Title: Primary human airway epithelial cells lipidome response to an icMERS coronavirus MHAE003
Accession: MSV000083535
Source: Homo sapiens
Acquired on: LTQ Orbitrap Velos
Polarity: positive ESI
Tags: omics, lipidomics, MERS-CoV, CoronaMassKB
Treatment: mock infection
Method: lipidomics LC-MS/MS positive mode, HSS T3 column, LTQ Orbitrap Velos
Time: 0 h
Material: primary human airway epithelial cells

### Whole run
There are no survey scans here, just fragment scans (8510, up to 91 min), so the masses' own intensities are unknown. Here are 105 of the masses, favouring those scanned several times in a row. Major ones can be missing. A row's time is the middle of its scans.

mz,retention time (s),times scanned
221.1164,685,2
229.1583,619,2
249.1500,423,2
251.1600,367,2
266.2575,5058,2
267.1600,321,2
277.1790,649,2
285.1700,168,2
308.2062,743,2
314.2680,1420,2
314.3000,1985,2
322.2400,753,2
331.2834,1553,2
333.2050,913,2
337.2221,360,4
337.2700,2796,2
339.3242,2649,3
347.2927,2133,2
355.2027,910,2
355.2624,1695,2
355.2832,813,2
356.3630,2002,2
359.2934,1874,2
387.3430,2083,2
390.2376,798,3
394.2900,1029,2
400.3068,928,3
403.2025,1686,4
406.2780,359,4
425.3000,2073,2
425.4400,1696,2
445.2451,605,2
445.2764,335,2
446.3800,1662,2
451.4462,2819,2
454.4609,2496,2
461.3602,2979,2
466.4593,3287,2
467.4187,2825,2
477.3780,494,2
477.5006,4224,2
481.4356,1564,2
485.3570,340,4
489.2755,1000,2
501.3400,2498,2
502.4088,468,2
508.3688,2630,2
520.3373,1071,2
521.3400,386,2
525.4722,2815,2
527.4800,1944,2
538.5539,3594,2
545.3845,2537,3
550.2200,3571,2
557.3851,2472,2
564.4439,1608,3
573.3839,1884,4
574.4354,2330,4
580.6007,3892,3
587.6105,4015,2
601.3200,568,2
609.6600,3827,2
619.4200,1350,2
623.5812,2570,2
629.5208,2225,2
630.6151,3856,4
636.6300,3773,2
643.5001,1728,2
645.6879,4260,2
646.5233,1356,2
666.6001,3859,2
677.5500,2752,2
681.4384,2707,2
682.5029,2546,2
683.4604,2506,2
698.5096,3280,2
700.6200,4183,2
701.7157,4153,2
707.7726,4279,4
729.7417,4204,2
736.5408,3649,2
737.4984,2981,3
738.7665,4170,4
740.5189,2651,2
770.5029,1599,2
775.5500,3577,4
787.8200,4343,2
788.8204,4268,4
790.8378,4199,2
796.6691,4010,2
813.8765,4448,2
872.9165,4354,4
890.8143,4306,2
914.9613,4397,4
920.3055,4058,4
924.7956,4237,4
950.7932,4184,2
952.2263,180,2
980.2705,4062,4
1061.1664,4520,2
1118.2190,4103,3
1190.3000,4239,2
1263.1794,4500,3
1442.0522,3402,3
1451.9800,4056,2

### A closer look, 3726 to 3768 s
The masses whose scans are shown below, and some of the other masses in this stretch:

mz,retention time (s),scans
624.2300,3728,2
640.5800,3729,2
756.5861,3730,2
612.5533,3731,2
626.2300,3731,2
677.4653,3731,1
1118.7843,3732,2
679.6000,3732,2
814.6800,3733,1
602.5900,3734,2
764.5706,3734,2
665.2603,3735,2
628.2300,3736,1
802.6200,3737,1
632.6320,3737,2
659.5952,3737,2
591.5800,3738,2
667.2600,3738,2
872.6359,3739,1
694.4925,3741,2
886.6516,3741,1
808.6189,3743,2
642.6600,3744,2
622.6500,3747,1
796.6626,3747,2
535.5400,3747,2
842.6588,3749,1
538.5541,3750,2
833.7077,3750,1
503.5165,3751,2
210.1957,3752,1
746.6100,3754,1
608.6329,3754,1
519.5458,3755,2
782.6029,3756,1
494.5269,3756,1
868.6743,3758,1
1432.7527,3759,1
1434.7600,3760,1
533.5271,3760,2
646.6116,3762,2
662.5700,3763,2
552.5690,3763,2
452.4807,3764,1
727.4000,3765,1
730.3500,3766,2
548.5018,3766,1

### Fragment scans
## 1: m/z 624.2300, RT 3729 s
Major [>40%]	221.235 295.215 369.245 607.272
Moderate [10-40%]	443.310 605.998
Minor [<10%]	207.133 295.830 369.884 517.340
Likely siloxane background ion. This scan alone may not settle the call. Estimated probability 0.93.

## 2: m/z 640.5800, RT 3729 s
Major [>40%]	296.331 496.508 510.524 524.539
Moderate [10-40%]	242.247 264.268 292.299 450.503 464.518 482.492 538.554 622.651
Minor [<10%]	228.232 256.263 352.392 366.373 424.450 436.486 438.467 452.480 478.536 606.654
Tentative composition C39H78NO5+. This scan alone may not settle the call. Estimated probability 0.57.

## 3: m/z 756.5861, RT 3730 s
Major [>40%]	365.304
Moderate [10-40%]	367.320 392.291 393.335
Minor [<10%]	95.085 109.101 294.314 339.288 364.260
Peaks explained: 393.335 C25H45O3+, 367.320 C23H43O3+, 365.304 C23H41O3+, 294.314 C20H40N+. The ion is C43H83NO7P+. Estimated probability 1.00. Class: Glycerophospholipids.

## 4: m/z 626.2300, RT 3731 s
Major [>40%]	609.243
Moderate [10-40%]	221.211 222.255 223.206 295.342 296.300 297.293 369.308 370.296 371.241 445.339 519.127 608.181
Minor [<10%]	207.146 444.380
Likely siloxane background ion. This scan alone may not settle the call. Estimated probability 0.93.

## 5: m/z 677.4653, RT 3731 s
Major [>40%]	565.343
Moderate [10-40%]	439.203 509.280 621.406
Neutral losses: C4H8 to 621.406. Assigned product ions: 621.406 C39H58O4P+, 565.343 C35H50O4P+. Tentative composition C43H66O4P+. Estimated probability 0.52.

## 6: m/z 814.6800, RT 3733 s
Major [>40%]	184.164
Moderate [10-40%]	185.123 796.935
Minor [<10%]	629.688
Tentative composition C46H93N3O6P+. This scan alone may not settle the call. Much of the strong signal is not assigned to this ion.

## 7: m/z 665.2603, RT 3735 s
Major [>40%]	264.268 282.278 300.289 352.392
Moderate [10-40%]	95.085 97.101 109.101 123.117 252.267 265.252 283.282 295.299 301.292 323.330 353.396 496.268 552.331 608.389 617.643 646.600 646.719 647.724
Fragments with one fitting formula: 123.117 C9H15+, 109.101 C8H13+, 97.101 C7H13+, 95.085 C7H11+.

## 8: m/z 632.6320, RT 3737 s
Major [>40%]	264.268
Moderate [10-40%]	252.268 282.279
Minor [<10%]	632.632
Fragments: 282.279 C18H36NO+, 264.268 C18H34N+, 252.268 C17H34N+. Cer 18:1;O2/24:0, C42H83NO3, [M+H-H2O]+; ceramide by its class-specific fragments.

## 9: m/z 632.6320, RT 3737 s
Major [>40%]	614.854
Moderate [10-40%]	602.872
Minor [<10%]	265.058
The ion is C42H82NO2+. This scan alone may not settle the call. Much of the strong signal is not assigned to this ion.

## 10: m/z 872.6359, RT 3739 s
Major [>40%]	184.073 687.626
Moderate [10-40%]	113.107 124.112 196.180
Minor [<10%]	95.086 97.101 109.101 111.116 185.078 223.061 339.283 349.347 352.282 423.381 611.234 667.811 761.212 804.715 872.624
Assigned product ions: 687.626 C45H83O4+, 423.381 C27H51O3+, 349.347 C24H45O+, 124.112 C8H14N+, 97.101 C7H13+, 95.086 C7H11+. Fragments are those of a phosphatidylserine. Mass fits PS 42:2, C48H90NO10P, as [M+H]+.

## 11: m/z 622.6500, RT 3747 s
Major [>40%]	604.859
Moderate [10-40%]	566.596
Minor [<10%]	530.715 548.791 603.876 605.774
Likely inorganic or metal-containing ion. This scan alone may not settle the call. Estimated probability 0.75.

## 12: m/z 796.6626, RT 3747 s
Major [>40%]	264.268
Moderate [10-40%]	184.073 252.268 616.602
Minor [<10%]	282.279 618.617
Fragment formulas: 618.617 C41H80NO2+, 616.602 C41H78NO2+, 282.279 C18H36NO+, 264.268 C18H34N+, 252.268 C17H34N+. Lipid: HexCer 18:1;O2/23:1 (C47H89NO8, [M+H]+).

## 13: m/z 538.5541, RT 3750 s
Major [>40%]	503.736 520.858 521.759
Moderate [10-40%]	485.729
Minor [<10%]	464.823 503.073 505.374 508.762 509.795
The ion is C35H72NO2+. This scan alone may not settle the call.

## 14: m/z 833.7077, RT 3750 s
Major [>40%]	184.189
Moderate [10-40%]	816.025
Tentative composition C47H98N2O7P+. This scan alone may not settle the call. Much of the strong signal is not assigned to this ion.

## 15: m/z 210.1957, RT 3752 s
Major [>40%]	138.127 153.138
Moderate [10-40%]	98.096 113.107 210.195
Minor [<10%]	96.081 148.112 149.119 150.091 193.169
Fragments: 193.169 C12H21N2+, 153.138 C9H17N2+, 138.127 C9H16N+, 113.107 C6H13N2+, 98.096 C6H12N+, 96.081 C6H10N+. C12H24N3+; most likely C12H23N3 as [M+H]+. No structure assigned. Estimated probability 0.85.

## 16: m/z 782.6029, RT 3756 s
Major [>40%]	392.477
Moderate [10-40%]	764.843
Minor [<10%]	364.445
Tentative composition C45H85NO7P+. Much of the strong signal is not assigned to this ion.

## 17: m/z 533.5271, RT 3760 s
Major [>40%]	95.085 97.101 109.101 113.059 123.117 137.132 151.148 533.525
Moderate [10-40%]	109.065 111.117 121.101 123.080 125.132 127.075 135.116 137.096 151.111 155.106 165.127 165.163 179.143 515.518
Peaks explained: 137.132 C10H17+, 123.117 C9H15+, 109.101 C8H13+, 95.085 C7H11+. C36H69O2+; most likely C36H68O2 as [M+H]+. No structure assigned. Estimated probability 0.89.

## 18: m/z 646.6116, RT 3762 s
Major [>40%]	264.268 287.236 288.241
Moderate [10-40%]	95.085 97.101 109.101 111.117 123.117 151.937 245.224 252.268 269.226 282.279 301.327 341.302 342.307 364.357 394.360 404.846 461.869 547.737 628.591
Peaks explained: 287.236 C20H31O+, 264.268 C18H34N+, 109.101 C8H13+. The fragments point to ceramide: Cer 18:1;O2/24:2, C42H79NO3, [M+H]+. Double-bond positions are not determined.

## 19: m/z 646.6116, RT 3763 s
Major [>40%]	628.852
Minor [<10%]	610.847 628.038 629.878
Tentative composition C42H80NO3+. This scan alone may not settle the call. Much of the strong signal is not assigned to this ion.

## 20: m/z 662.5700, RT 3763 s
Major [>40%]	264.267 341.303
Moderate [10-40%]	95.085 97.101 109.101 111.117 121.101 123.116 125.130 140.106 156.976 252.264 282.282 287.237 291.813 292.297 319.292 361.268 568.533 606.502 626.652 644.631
Assigned ions: 341.303 C21H41O3+, 264.267 C18H34N+, 109.101 C8H13+, 95.085 C7H11+. The ion is C41H76NO5+. Estimated probability 0.97. Class: Glycerolipids.

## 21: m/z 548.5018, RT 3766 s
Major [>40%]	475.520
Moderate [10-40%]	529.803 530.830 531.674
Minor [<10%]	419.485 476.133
Likely inorganic or metal-containing ion. This scan alone may not settle the call. Estimated probability 0.78.

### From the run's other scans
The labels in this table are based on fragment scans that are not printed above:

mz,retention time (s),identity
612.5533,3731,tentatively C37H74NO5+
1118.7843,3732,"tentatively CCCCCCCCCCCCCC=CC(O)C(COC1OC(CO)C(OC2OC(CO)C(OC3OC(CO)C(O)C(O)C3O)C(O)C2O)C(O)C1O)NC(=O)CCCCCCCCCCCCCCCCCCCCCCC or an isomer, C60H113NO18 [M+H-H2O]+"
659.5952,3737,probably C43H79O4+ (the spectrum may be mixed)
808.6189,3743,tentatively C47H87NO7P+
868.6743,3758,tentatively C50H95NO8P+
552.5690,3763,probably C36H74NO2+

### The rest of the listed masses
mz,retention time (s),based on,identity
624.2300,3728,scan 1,probably a siloxane background ion
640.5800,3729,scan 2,tentatively C39H78NO5+
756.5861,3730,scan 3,C43H83NO7P+
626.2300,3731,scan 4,probably a siloxane background ion
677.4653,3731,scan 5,tentatively C43H66O4P+
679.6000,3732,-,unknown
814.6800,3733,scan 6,tentatively C46H93N3O6P+ (the spectrum may be mixed)
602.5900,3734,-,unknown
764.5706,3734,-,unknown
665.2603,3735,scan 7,unknown
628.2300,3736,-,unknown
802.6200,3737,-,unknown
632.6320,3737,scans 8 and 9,"Cer 18:1;O2/24:0, C42H83NO3 [M+H-H2O]+"
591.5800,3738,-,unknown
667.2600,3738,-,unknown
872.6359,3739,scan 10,"PS 42:2, C48H90NO10P [M+H]+"
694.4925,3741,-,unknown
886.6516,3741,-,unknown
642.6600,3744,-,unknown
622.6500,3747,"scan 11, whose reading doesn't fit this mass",unknown
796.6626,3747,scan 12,"HexCer 18:1;O2/23:1, C47H89NO8 [M+H]+"
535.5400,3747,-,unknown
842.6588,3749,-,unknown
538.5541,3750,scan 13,probably C35H72NO2+
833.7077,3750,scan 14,tentatively C47H98N2O7P+ (the spectrum may be mixed)
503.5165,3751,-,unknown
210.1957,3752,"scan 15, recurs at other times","probably C12H23N3 [M+H]+ (perhaps background, or a peak's tail)"
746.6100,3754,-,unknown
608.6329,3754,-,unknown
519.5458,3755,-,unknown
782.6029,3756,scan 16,tentatively C45H85NO7P+ (the spectrum may be mixed)
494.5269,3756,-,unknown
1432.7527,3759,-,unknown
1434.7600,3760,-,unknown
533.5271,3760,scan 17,probably C36H68O2 [M+H]+
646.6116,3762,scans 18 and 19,"Cer 18:1;O2/24:2, C42H79NO3 [M+H]+"
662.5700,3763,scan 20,C41H76NO5+
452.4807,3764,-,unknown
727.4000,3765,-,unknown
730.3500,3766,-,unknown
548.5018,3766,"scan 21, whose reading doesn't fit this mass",unknown